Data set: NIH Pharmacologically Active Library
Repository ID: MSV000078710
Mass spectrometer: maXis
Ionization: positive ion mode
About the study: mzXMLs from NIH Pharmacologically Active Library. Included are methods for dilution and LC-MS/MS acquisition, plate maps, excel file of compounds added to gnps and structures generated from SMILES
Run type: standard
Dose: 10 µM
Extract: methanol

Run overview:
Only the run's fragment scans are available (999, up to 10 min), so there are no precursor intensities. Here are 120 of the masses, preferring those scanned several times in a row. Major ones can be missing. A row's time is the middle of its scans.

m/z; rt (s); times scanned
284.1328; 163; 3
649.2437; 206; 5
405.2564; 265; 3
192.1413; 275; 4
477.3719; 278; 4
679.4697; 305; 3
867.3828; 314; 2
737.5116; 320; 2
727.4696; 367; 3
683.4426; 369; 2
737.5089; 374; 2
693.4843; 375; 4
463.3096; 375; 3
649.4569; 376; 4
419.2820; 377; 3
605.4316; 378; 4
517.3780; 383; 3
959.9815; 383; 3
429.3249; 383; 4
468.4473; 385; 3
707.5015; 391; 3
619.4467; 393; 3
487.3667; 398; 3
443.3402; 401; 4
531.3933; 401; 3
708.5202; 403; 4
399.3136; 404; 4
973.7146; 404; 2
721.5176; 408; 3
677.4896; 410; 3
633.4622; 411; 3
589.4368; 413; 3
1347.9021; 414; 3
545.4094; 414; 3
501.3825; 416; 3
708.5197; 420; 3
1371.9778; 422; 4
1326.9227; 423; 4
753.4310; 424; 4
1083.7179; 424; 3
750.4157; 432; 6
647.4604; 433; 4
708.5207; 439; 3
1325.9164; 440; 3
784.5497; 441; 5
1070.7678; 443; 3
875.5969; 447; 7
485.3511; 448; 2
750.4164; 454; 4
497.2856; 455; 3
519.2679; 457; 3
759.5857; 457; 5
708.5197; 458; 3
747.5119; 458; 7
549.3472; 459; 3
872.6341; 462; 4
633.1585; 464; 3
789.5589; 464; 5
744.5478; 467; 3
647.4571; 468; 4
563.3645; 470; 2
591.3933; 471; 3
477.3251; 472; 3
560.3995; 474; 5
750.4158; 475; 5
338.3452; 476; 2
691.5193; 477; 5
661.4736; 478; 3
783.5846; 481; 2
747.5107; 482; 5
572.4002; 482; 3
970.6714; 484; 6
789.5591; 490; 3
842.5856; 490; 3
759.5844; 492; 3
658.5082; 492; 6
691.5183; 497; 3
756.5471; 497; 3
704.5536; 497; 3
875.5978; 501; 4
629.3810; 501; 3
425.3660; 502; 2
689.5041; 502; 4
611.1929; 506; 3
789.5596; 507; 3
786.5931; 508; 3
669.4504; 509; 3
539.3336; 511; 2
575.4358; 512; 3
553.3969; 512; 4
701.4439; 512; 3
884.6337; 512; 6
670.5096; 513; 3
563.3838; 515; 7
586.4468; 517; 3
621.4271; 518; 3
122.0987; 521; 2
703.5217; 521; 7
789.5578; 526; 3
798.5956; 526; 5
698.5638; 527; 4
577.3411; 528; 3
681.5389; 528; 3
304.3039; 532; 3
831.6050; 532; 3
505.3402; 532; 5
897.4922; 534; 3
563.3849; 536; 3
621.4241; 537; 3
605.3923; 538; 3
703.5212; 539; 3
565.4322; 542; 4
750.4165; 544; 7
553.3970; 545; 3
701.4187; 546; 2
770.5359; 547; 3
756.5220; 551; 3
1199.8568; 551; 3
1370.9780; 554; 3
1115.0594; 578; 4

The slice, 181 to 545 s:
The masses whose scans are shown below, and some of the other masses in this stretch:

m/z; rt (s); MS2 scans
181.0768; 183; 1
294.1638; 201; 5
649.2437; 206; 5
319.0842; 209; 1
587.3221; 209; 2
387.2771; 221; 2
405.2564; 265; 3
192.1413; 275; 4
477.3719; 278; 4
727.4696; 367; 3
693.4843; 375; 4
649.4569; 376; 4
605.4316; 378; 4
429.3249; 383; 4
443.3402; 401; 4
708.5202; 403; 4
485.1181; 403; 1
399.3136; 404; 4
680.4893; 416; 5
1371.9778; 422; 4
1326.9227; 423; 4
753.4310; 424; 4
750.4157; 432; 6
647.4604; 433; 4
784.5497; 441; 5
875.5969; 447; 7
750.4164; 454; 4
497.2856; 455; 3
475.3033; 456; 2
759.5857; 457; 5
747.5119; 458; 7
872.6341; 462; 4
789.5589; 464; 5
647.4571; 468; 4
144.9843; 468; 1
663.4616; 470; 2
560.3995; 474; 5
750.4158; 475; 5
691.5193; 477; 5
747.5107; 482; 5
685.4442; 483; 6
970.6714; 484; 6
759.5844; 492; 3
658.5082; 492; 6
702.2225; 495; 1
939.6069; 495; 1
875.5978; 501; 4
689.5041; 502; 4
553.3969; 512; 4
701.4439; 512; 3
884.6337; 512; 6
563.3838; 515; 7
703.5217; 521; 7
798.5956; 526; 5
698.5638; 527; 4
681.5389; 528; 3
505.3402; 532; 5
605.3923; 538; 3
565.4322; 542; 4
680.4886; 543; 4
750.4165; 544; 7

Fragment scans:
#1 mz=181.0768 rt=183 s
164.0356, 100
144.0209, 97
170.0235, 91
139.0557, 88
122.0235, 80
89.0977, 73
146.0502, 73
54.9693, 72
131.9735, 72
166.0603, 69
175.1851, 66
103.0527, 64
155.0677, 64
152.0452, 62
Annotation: The ion is C12H9N2+. This scan alone may not settle the call. Much of the strong signal is not assigned to this ion.

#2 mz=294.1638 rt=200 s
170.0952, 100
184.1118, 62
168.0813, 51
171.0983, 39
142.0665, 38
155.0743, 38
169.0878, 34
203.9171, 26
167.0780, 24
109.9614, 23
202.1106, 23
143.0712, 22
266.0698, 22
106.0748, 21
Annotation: Tentatively ondansetron, Cc1nccn1CC1CCc2c(c3ccccc3n2C)C1=O (C18H19N3O, [M+H]+). This scan alone may not settle the call. (p = 0.51).
Possible structures for C18H19N3O [M+H]+ (probability): ondansetron, Cc1nccn1CC1CCc2c(c3ccccc3n2C)C1=O 0.51; Cc1cn(CC2CCc3c(c4ccccc4n3C)C2=O)cn1 0.04; Cc1cncn1CC1CCc2c(c3ccccc3n2C)C1=O 0.03; other 0.42
Annotated peaks: 184.1118 C13H14N+ (loss of C5H6N2O); 170.0952 C12H12N+ (loss of C6H8N2O); 168.0813 C12H10N+ (loss of C6H10N2O); 142.0665 C10H8N+ (loss of C8H12N2O)

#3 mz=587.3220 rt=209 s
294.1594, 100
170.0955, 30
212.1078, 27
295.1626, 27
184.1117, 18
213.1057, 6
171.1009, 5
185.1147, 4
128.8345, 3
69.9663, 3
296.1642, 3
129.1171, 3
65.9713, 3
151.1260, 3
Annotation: The ion is C36H39N6O2+. (p = 0.96).
Annotated peaks: 294.1594 C18H20N3O+; 212.1078 C14H14NO+; 184.1117 C13H14N+; 170.0955 C12H12N+

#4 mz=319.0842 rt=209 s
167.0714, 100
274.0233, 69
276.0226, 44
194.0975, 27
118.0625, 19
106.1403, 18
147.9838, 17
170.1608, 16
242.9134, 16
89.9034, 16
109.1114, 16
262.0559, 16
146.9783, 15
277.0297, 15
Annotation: Best ion formula, uncertain: C16H20BrN2+. This scan alone may not settle the call. Much of the strong signal is not assigned to this ion.

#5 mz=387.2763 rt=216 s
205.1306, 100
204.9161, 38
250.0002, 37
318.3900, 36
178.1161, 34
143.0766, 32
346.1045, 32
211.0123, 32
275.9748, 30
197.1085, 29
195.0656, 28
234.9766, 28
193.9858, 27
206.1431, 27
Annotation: Best ion formula, uncertain: C20H36N4NaO2+. This scan alone may not settle the call. Much of the strong signal is not assigned to this ion.

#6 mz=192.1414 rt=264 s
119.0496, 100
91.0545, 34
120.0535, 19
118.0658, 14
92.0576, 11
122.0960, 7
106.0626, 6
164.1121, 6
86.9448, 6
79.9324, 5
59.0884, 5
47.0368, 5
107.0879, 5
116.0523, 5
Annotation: Likely DEET, CCN(CC)C(=O)c1cccc(C)c1 (C12H17NO, [M+H]+). (p = 0.88). Class: Benzene and substituted derivatives.
Possible structures for C12H17NO [M+H]+ (probability): DEET, CCN(CC)C(=O)c1cccc(C)c1 0.88; other 0.12
Annotated peaks: 122.0960 C8H12N+ (loss of C4H6O); 119.0496 C8H7O+ (*C(=O)c1cccc(C)c1); 118.0658 C8H8N+ (loss of C4H10O); 91.0545 C7H7+ (*c1cccc(C)c1)

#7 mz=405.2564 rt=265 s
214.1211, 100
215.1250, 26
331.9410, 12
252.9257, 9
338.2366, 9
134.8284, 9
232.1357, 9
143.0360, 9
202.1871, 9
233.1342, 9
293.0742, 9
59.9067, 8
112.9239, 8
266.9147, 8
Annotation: Likely DEET, CCN(CC)C(=O)c1cccc(C)c1 (C12H17NO, [2M+Na]+). Another ion of the same compound would help confirm this. (p = 0.81).
Annotated peaks: 233.1342 C18H17+

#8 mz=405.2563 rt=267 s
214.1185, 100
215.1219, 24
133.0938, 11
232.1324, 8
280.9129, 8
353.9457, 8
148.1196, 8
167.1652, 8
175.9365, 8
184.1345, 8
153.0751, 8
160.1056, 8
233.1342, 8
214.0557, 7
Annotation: Likely DEET, CCN(CC)C(=O)c1cccc(C)c1 (C12H17NO, [2M+Na]+). Another ion of the same compound would help confirm this. (p = 0.78).
Annotated peaks: 233.1342 C18H17+; 214.1185 C12H17NNaO+ (loss of C12H17NO); 184.1345 C10H18NO2+

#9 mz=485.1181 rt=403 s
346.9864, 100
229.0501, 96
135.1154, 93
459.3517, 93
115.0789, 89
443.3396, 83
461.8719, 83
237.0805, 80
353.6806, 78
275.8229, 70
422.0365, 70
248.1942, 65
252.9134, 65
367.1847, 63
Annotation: Best ion formula, uncertain: C23H21F3N2NaO3S+. Another ion of the same compound would help confirm this. Much of the strong signal is not assigned to this ion.

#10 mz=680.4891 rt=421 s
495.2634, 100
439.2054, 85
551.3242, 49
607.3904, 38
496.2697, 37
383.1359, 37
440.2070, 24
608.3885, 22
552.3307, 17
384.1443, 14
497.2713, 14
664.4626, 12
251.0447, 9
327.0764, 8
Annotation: The ion is C42H67NO4P+. (p = 0.94). Class: Organic phosphoric acids and derivatives.
Annotated peaks: 608.3885 C37H55NO4P+ (loss of C5H12); 607.3904 C38H56O4P+ (loss of C4H11N); 551.3242 C34H48O4P+ (loss of C8H19N); 495.2634 C30H40O4P+ (loss of C12H27N); 439.2054 C26H32O4P+; 383.1359 C22H24O4P+; 251.0447 C12H12O4P+

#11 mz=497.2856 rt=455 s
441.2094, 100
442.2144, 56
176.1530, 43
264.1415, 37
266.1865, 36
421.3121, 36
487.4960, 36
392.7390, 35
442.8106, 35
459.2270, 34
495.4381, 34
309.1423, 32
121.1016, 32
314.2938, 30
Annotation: Best ion formula, uncertain: C28H43NaO4P+. Another ion of the same compound would help confirm this. Much of the strong signal is not assigned to this ion.

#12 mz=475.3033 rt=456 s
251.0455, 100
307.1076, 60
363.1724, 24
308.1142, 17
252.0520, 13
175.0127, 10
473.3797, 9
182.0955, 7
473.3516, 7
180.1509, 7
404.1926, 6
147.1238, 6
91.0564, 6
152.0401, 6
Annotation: Best ion formula, uncertain: C28H44O4P+. This scan alone may not settle the call. (p = 0.69).
Possible structures for C28H43O4P [M+H]+ (probability): bis(2,4-ditert-butylphenyl) hydrogen phosphate, CC(C)(C)c1ccc(OP(=O)(O)Oc2ccc(C(C)(C)C)cc2C(C)(C)C)c(C(C)(C)C)c1 0.42; other 0.58
Annotated peaks: 363.1724 C20H28O4P+ (loss of C8H16); 307.1076 C16H20O4P+ (loss of C12H24)

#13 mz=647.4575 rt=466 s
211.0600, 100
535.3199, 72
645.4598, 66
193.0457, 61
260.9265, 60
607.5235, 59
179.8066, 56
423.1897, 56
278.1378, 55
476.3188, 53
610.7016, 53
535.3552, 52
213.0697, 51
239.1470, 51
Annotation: Best ion formula, uncertain: C42H64O3P+. This scan alone may not settle the call. Much of the strong signal is not assigned to this ion.

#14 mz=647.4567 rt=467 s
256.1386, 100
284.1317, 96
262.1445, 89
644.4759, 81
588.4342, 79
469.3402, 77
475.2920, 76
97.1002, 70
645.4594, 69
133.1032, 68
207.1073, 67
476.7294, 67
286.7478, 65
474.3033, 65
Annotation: Best ion formula, uncertain: C42H64O3P+. This scan alone may not settle the call. Much of the strong signal is not assigned to this ion.

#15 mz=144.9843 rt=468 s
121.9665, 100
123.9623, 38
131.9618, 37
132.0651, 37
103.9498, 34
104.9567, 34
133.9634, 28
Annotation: Reads as inorganic or metal-containing ion. (p = 0.80)

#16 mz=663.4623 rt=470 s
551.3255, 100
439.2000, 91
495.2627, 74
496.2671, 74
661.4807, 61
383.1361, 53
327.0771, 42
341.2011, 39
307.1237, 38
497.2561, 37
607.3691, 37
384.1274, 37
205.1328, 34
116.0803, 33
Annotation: Best ion formula, uncertain: C42H64O4P+. This scan alone may not settle the call.

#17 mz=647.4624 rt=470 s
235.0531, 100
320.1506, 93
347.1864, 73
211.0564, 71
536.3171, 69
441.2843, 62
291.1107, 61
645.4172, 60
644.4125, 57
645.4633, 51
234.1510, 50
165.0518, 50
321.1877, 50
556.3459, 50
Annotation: Best ion formula, uncertain: C42H64O3P+. This scan alone may not settle the call. Much of the strong signal is not assigned to this ion.

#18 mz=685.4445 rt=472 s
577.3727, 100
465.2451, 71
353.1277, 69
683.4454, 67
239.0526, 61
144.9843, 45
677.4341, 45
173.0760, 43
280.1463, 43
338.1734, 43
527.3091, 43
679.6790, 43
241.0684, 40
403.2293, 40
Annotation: Best ion formula, uncertain: C42H63NaO4P+. Another ion of the same compound would help confirm this.

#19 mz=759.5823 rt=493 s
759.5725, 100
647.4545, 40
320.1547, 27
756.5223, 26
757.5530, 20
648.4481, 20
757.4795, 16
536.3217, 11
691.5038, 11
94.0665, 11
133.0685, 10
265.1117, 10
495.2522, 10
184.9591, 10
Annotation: Best ion formula, uncertain: C44H80NaO8+. This scan alone may not settle the call.

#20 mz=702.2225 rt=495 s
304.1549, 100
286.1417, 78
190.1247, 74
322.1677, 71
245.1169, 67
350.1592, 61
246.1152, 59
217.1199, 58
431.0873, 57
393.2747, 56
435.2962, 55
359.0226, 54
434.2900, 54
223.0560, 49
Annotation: Reads as siloxane background ion. This scan alone may not settle the call. (p = 0.88)

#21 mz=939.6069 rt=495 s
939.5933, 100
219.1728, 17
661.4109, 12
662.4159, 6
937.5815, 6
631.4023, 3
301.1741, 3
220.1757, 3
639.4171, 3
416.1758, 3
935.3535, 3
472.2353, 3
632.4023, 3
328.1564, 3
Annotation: Tentatively CC(C)(C)c1cc(CCC(=O)OCC(CO)(COC(=O)CCc2cc(C(C)(C)C)c(O)c(C(C)(C)C)c2)COC(=O)CCc2cc(C(C)(C)C)c(O)c(C(C)(C)C)c2)cc(C(C)(C)C)c1O (C56H84O10, [M+Na]+). Another ion of the same compound would help confirm this. (p = 0.55).
Annotated peaks: 939.5933 C56H84NaO10+ (precursor); 301.1741 C17H26NaO3+

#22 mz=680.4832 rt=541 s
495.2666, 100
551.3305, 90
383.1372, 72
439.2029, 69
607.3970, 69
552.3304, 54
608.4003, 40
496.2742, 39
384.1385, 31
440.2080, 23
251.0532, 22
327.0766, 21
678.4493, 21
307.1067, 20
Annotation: The ion is C42H67NO4P+. (p = 0.94).
Annotated peaks: 551.3305 C34H48O4P+ (loss of C8H19N); 495.2666 C30H40O4P+ (loss of C12H27N); 439.2029 C26H32O4P+; 383.1372 C22H24O4P+; 307.1067 C16H20O4P+

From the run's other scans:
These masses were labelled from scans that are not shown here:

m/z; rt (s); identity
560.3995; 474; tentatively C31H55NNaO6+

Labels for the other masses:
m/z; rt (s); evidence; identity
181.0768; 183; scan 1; probably C12H9N2+ (the spectrum may be mixed)
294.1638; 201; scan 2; tentatively ondansetron, C18H19N3O [M+H]+
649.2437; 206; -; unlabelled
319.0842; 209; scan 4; tentatively C16H20BrN2+ (the spectrum may be mixed)
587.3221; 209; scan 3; C36H39N6O2+
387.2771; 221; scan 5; tentatively C20H36N4NaO2+ (the spectrum may be mixed)
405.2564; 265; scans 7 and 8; likely DEET, C12H17NO [2M+Na]+
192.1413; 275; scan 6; likely DEET, C12H17NO [M+H]+
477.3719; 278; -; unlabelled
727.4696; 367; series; probably a PEG-type polymer or detergent, one of a series 44.026 Da apart in neutral mass
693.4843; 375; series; probably a PEG-type polymer or detergent, one of a series 44.026 Da apart in neutral mass
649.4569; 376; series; probably a PEG-type polymer or detergent, one of a series 44.026 Da apart in neutral mass
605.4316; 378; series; probably a PEG-type polymer or detergent, one of a series 44.026 Da apart in neutral mass
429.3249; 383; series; probably a PEG-type polymer or detergent, one of a series 44.026 Da apart in neutral mass
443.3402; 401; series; probably a PEG-type polymer or detergent, one of a series 44.026 Da apart in neutral mass
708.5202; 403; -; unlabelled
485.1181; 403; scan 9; tentatively C23H21F3N2NaO3S+ (the spectrum may be mixed)
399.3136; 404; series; probably a PEG-type polymer or detergent, one of a series 44.026 Da apart in neutral mass
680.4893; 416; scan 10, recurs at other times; C42H67NO4P+ (perhaps background, or a peak's tail)
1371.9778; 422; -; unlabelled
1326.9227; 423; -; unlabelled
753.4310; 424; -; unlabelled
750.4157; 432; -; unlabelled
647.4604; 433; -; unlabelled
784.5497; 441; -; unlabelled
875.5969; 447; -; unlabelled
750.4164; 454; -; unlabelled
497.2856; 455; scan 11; tentatively C28H43NaO4P+ (the spectrum may be mixed)
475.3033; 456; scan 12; tentatively C28H44O4P+
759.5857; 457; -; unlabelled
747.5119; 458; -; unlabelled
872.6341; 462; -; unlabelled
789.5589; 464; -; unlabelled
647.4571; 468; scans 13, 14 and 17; tentatively C42H64O3P+ (the spectrum may be mixed)
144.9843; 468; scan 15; probably an inorganic or metal-containing ion
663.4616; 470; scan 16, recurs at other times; tentatively C42H64O4P+ (perhaps background, or a peak's tail)
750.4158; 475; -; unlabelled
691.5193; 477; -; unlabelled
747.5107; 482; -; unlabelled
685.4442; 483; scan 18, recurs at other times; tentatively C42H63NaO4P+ (perhaps background, or a peak's tail)
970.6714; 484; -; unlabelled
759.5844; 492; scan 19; tentatively C44H80NaO8+
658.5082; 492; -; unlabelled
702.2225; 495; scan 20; probably a siloxane background ion
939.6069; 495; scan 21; tentatively CC(C)(C)c1cc(CCC(=O)OCC(CO)(COC(=O)CCc2cc(C(C)(C)C)c(O)c(C(C)(C)C)c2)COC(=O)CCc2cc(C(C)(C)C)c(O)c(C(C)(C)C)c2)cc(C(C)(C)C)c1O, C56H84O10 [M+Na]+, usually a lab contaminant
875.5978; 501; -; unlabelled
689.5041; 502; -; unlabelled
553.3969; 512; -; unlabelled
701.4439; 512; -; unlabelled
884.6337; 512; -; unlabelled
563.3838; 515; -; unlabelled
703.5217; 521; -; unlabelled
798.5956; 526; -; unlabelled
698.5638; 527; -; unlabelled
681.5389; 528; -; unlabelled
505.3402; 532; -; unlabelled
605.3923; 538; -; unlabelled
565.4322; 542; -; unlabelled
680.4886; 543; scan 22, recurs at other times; C42H67NO4P+ (perhaps background, or a peak's tail)
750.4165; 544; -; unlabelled